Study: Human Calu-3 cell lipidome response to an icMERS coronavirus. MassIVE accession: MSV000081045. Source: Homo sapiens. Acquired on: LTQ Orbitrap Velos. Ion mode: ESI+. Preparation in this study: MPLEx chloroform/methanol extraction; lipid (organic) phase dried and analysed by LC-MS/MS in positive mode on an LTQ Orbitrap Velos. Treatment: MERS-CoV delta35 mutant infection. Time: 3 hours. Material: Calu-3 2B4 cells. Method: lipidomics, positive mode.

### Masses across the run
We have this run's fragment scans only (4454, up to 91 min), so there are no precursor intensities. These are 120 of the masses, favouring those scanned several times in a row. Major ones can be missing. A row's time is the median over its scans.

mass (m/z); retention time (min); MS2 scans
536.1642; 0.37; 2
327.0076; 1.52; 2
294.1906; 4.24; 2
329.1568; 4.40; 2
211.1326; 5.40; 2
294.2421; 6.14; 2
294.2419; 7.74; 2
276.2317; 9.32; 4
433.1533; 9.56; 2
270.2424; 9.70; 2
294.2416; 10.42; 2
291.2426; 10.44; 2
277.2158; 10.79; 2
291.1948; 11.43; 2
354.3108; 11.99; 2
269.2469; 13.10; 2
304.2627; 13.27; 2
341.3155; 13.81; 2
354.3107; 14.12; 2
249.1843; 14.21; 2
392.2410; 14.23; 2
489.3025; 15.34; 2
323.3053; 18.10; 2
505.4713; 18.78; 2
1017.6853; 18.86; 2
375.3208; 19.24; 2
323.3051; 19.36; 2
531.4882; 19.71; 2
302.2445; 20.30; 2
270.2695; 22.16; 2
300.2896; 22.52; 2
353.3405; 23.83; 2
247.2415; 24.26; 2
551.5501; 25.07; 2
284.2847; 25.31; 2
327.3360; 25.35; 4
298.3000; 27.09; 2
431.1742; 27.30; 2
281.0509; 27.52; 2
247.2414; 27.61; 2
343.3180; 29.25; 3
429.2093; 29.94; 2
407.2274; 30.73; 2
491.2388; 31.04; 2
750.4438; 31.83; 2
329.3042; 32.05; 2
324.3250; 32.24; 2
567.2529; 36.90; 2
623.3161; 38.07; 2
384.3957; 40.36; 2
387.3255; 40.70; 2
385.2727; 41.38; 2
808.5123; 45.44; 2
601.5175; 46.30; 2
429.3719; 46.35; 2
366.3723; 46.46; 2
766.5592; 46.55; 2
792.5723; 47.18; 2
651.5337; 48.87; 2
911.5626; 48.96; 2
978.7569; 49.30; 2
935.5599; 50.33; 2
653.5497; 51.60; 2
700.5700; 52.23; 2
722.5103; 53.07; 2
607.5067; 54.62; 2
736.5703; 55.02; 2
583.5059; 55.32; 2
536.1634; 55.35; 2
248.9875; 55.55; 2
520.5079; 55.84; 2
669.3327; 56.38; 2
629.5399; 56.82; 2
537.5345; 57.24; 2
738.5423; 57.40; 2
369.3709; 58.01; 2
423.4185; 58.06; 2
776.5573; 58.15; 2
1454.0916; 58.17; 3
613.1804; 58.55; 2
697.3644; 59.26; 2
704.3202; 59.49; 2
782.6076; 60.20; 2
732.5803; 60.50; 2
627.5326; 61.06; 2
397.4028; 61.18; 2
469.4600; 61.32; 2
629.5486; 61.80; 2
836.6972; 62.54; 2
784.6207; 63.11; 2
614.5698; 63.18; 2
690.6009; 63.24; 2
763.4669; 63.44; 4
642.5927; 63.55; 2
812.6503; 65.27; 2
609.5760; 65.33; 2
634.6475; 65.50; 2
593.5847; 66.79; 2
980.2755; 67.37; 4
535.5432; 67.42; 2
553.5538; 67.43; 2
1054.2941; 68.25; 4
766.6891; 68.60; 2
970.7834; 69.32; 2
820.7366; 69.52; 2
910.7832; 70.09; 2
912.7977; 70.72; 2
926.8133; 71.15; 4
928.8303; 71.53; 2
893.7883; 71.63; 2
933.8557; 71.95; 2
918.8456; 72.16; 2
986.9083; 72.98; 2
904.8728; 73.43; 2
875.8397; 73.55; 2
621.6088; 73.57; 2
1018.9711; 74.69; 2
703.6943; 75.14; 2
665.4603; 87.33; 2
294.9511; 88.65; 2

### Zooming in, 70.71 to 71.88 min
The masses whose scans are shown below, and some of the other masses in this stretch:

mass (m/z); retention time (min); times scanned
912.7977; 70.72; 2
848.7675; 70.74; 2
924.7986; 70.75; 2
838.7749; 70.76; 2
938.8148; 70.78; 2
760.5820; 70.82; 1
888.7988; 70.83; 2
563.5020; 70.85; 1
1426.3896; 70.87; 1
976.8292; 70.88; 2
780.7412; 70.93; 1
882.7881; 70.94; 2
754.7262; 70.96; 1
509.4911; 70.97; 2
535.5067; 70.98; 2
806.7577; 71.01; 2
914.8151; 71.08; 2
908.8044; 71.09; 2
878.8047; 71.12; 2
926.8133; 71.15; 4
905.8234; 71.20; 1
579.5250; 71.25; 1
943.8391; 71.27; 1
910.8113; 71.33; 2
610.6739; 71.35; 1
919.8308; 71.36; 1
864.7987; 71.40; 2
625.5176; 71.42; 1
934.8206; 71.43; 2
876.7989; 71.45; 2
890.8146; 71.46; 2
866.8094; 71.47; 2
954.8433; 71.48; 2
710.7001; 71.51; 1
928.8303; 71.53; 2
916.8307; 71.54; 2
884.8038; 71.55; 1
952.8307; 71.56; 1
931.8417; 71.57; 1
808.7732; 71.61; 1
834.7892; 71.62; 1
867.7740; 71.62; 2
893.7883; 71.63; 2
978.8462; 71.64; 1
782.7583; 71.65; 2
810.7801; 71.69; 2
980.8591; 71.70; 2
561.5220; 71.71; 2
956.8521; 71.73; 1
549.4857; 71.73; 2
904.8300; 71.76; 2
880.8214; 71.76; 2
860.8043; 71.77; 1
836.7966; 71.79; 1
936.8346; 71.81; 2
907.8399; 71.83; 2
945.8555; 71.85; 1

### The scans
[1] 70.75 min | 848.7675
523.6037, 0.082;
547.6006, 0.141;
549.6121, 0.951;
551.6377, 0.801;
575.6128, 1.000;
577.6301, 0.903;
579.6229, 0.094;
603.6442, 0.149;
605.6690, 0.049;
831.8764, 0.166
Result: Ion C53H102NO6+, likely [M+NH4]+ of C53H98O6; structure open.

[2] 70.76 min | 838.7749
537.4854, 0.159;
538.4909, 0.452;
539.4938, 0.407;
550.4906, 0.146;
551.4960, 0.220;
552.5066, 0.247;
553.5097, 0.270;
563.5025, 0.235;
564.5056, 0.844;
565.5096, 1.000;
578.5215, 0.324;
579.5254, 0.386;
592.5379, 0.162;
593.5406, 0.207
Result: Tentative composition C52H102NO6+. What was isolated is the M+2 isotope of that ion.

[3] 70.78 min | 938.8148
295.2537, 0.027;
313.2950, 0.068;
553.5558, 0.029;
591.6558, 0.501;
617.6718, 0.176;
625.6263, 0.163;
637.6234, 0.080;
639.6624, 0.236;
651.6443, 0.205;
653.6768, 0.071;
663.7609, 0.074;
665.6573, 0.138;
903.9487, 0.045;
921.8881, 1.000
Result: Tentative composition C60H108NO6+. This scan alone may not settle the call.

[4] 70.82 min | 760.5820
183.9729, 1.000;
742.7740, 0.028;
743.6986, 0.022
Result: Ion formula C42H83NO8P+; adduct and structure open. This scan alone may not settle the call. Some main peaks are unassigned, so the spectrum may be mixed.

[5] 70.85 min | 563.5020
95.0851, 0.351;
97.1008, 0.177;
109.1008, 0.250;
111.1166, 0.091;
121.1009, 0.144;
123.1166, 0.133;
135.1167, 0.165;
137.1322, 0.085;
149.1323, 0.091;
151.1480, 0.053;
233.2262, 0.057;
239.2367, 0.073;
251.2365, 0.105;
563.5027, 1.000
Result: Ion formula C36H67O4+; adduct and structure open. Class: Glycerolipids.
Peak formulas, by exact mass: 563.5027: C36H67O4+ precursor; 251.2365: C17H31O+; 239.2367: C16H31O+; 233.2262: C17H29+; 151.1480: C11H19+; 149.1323: C11H17+; 137.1322: C10H17+; 135.1167: C10H15+; 123.1166: C9H15+; 121.1009: C9H13+; 111.1166: C8H15+; 109.1008: C8H13+; 97.1008: C7H13+; 95.0851: C7H11+

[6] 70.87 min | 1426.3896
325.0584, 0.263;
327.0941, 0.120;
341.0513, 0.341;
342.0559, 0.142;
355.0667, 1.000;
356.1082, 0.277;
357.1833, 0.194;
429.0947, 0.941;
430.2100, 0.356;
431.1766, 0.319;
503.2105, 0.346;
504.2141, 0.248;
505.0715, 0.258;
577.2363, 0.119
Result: Likely siloxane background ion. This scan alone may not settle the call.

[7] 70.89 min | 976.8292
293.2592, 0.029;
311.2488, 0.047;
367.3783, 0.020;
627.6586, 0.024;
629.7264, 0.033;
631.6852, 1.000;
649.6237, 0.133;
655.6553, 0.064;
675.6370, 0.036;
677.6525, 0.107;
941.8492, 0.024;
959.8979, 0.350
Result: Tentative composition C63H110NO6+. This scan alone may not settle the call.

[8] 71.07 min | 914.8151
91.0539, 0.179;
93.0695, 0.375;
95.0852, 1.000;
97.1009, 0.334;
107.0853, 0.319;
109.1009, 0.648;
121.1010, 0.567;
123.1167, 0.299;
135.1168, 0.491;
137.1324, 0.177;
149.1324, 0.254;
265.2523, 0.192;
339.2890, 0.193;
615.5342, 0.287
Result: [M+NH4]+ of TG 55:4, C58H104O6 (rule-based lipid annotation).
Peak formulas, by exact mass: 615.5342: C40H71O4+; 339.2890: C21H39O3+; 265.2523: C18H33O+; 149.1324: C11H17+; 137.1324: C10H17+; 135.1168: C10H15+; 123.1167: C9H15+; 121.1010: C9H13+; 109.1009: C8H13+; 107.0853: C8H11+; 97.1009: C7H13+; 95.0852: C7H11+; 93.0695: C7H9+; 91.0539: C7H7+

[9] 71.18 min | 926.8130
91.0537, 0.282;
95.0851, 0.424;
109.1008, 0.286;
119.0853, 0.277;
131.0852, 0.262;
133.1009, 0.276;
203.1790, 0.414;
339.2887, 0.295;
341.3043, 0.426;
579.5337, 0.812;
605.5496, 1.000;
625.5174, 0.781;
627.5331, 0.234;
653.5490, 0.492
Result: triacylglycerol; TG 56:5; C59H104O6; [M+NH4]+. Only the total of carbons and double bonds is known.
Peak formulas, by exact mass: 653.5490: C43H73O4+; 627.5331: C41H71O4+; 625.5174: C41H69O4+; 605.5496: C39H73O4+; 579.5337: C37H71O4+; 341.3043: C21H41O3+; 339.2887: C21H39O3+; 203.1790: C15H23+; 133.1009: C10H13+; 131.0852: C10H11+; 119.0853: C9H11+; 109.1008: C8H13+; 95.0851: C7H11+; 91.0537: C7H7+

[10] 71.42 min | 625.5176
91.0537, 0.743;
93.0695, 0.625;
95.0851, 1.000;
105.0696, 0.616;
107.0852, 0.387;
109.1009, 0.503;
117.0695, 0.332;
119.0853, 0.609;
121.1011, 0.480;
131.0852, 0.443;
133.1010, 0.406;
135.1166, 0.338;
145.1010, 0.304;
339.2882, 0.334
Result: Ion formula C41H69O4+; adduct and structure open.
Peak formulas, by exact mass: 339.2882: C21H39O3+; 145.1010: C11H13+; 135.1166: C10H15+; 133.1010: C10H13+; 131.0852: C10H11+; 121.1011: C9H13+; 119.0853: C9H11+; 117.0695: C9H9+; 109.1009: C8H13+; 107.0852: C8H11+; 105.0696: C8H9+; 95.0851: C7H11+; 93.0695: C7H9+; 91.0537: C7H7+

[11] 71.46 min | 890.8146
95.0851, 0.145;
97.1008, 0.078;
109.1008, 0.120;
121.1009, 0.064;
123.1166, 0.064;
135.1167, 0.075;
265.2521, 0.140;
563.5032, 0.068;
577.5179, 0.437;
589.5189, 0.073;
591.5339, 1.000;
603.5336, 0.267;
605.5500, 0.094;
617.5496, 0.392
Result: Lipid: TG 53:2 (C56H104O6, [M+NH4]+). Only the total of carbons and double bonds is known.
Peak formulas, by exact mass: 617.5496: C40H73O4+; 605.5500: C39H73O4+; 603.5336: C39H71O4+; 591.5339: C38H71O4+; 589.5189: C38H69O4+; 577.5179: C37H69O4+; 563.5032: C36H67O4+; 265.2521: C18H33O+; 135.1167: C10H15+; 123.1166: C9H15+; 121.1009: C9H13+; 109.1008: C8H13+; 97.1008: C7H13+; 95.0851: C7H11+

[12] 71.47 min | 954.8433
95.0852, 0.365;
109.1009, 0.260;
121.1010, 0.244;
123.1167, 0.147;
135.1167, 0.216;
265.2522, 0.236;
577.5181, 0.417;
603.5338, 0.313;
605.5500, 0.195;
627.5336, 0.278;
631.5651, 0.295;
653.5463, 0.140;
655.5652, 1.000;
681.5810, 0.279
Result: triacylglycerol; TG 58:5; C61H108O6; [M+NH4]+.
Peak formulas, by exact mass: 681.5810: C45H77O4+; 655.5652: C43H75O4+; 631.5651: C41H75O4+; 627.5336: C41H71O4+; 605.5500: C39H73O4+; 603.5338: C39H71O4+; 577.5181: C37H69O4+; 265.2522: C18H33O+; 135.1167: C10H15+; 123.1167: C9H15+; 121.1010: C9H13+; 109.1009: C8H13+; 95.0852: C7H11+

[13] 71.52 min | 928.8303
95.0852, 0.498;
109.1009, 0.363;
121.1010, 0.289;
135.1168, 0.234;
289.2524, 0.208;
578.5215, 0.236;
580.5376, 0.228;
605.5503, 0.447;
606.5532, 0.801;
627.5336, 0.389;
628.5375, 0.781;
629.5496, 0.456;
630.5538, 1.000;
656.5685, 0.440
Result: [M+NH4]+ of TG 56:4, C59H106O6 (rule-based lipid annotation).
Peak formulas, by exact mass: 629.5496: C41H73O4+; 627.5336: C41H71O4+; 605.5503: C39H73O4+; 289.2524: C20H33O+; 135.1168: C10H15+; 121.1010: C9H13+; 109.1009: C8H13+; 95.0852: C7H11+

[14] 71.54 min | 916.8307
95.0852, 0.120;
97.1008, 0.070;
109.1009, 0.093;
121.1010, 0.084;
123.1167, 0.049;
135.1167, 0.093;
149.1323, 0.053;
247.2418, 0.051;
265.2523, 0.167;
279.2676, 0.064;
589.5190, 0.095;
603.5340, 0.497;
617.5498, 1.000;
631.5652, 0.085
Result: [M+NH4]+ of TG 55:3, C58H106O6 (rule-based lipid annotation).
Peak formulas, by exact mass: 631.5652: C41H75O4+; 617.5498: C40H73O4+; 603.5340: C39H71O4+; 589.5190: C38H69O4+; 279.2676: C19H35O+; 265.2523: C18H33O+; 247.2418: C18H31+; 149.1323: C11H17+; 135.1167: C10H15+; 123.1167: C9H15+; 121.1010: C9H13+; 109.1009: C8H13+; 97.1008: C7H13+; 95.0852: C7H11+

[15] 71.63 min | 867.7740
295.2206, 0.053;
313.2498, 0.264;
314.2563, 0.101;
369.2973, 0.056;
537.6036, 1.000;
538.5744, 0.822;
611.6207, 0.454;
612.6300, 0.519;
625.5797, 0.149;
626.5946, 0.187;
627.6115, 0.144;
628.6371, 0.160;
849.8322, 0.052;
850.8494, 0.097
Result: Tentative composition C57H103O5+. This scan alone may not settle the call. Some main peaks are unassigned, so the spectrum may be mixed.

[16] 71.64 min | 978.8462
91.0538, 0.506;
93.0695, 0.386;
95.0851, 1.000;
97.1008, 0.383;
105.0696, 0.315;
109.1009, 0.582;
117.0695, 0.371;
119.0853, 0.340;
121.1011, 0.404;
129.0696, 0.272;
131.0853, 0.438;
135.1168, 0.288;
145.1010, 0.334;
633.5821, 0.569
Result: Ion C63H112NO6+, likely [M+NH4]+ of C63H108O6; structure open. Class: Glycerolipids.
Peak formulas, by exact mass: 633.5821: C41H77O4+; 145.1010: C11H13+; 135.1168: C10H15+; 131.0853: C10H11+; 129.0696: C10H9+; 121.1011: C9H13+; 119.0853: C9H11+; 117.0695: C9H9+; 109.1009: C8H13+; 105.0696: C8H9+; 97.1008: C7H13+; 95.0851: C7H11+; 93.0695: C7H9+; 91.0538: C7H7+

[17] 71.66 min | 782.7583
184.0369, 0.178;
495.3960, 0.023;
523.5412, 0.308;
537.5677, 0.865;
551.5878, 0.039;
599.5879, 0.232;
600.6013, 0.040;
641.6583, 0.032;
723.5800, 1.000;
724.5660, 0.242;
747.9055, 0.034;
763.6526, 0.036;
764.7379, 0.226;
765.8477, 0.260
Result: Tentative composition C49H100NO5+.

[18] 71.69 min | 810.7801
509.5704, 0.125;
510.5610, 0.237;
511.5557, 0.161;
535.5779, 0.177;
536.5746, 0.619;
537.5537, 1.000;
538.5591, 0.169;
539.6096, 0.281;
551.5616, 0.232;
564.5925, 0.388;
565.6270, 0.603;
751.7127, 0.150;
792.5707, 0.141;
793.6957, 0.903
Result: Tentative composition C51H102NO5+. What was isolated is the M+2 isotope of that ion.

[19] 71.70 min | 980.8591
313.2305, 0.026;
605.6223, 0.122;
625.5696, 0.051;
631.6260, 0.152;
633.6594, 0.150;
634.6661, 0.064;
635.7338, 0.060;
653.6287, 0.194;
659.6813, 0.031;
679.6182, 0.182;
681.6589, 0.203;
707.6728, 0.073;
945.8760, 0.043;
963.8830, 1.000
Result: Tentative composition C63H114NO6+. This scan alone may not settle the call.

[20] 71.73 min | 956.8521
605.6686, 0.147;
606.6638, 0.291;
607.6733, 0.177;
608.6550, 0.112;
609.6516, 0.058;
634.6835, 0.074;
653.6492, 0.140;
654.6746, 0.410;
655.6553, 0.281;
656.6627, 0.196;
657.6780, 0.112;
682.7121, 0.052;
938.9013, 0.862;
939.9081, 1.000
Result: Ion formula C61H112NO6+; adduct and structure open. What was isolated is the M+2 isotope of that ion.

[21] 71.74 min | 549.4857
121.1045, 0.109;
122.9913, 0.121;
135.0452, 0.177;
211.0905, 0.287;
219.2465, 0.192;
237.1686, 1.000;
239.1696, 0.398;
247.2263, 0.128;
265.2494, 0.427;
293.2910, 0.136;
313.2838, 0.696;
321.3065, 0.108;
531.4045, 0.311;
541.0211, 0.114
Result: Ion formula C35H65O4+; adduct and structure open. This scan alone may not settle the call.

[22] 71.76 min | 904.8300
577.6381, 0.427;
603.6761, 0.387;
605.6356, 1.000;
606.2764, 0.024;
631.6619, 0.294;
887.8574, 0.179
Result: Tentative composition C57H110NO6+.

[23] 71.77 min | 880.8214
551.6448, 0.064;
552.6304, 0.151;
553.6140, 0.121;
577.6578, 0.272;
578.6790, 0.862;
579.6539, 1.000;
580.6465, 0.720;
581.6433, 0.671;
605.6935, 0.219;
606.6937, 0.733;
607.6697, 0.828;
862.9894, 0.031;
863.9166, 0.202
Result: Tentative composition C55H108NO6+. What was isolated is the M+2 isotope of that ion.

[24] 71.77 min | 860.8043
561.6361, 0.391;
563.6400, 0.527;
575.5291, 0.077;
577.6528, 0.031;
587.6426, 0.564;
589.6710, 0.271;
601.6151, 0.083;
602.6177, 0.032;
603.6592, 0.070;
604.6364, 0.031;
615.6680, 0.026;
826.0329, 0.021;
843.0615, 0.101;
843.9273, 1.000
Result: Tentative composition C55H106NO5+. This scan alone may not settle the call.

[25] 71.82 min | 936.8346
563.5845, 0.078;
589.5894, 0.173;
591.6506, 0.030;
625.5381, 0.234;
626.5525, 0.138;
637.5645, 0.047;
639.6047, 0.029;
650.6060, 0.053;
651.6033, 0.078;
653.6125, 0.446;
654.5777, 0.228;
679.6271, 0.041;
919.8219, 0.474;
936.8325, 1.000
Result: Tentative composition C61H110NO5+. This scan alone may not settle the call.

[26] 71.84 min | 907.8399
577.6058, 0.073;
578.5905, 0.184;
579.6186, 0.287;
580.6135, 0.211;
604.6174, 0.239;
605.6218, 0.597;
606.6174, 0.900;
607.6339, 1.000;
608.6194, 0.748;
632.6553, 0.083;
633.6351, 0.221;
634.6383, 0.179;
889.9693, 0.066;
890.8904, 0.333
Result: Tentative composition C56H111N2O6+. Another ion of the same compound would help confirm this.
Peak formulas, by exact mass: 606.6174: C40H80NO2+; 605.6218: C41H81O2+; 579.6186: C38H79N2O+

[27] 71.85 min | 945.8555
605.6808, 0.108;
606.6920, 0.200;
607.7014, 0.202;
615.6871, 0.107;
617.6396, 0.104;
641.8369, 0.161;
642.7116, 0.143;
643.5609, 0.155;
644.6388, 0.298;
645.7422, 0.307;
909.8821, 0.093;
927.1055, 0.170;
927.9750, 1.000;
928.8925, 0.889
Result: Tentative composition C59H113N2O6+. Another ion of the same compound would help confirm this.

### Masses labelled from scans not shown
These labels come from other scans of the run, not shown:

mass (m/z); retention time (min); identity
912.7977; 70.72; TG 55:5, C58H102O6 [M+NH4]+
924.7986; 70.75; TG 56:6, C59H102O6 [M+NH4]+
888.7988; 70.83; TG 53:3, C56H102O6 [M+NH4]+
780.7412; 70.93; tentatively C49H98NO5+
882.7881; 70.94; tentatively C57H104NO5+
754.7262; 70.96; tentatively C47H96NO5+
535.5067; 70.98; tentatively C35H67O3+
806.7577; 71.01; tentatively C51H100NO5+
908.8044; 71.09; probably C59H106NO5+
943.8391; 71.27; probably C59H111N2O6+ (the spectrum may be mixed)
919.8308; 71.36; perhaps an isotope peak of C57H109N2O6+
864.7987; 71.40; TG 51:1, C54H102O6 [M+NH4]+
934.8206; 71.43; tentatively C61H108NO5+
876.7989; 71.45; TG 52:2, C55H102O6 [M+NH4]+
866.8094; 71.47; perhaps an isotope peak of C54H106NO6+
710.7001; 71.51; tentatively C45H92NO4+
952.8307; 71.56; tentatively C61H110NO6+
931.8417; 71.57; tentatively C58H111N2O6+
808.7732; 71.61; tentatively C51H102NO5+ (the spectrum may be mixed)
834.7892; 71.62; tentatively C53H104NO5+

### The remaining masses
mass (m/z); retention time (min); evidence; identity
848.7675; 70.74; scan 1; probably C53H98O6 [M+NH4]+
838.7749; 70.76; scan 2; perhaps an isotope peak of C52H102NO6+
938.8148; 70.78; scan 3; tentatively C60H108NO6+
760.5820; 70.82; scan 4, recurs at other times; probably C42H83NO8P+ (the spectrum may be mixed) (perhaps background, or a peak's tail)
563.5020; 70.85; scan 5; C36H67O4+
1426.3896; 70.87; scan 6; probably a siloxane background ion
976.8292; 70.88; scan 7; tentatively C63H110NO6+
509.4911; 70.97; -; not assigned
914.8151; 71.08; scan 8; TG 55:4, C58H104O6 [M+NH4]+
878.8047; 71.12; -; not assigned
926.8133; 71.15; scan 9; TG 56:5, C59H104O6 [M+NH4]+
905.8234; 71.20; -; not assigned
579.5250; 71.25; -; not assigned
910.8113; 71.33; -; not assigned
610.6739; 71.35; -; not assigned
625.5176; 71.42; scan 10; C41H69O4+
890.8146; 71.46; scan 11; TG 53:2, C56H104O6 [M+NH4]+
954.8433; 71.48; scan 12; TG 58:5, C61H108O6 [M+NH4]+
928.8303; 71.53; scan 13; TG 56:4, C59H106O6 [M+NH4]+
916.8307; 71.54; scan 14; TG 55:3, C58H106O6 [M+NH4]+
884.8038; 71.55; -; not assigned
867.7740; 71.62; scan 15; tentatively C57H103O5+ (the spectrum may be mixed)
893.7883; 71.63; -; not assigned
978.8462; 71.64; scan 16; probably C63H108O6 [M+NH4]+
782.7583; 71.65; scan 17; tentatively C49H100NO5+
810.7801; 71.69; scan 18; perhaps an isotope peak of C51H102NO5+
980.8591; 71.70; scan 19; tentatively C63H114NO6+
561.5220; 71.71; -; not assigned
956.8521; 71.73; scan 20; perhaps an isotope peak of C61H112NO6+
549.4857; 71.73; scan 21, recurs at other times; probably C35H65O4+ (perhaps background, or a peak's tail)
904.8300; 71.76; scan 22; tentatively C57H110NO6+
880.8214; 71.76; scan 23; perhaps an isotope peak of C55H108NO6+
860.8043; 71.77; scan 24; tentatively C55H106NO5+
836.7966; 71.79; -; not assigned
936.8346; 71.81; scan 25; tentatively C61H110NO5+
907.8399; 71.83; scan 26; tentatively C56H111N2O6+
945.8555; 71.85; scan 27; tentatively C59H113N2O6+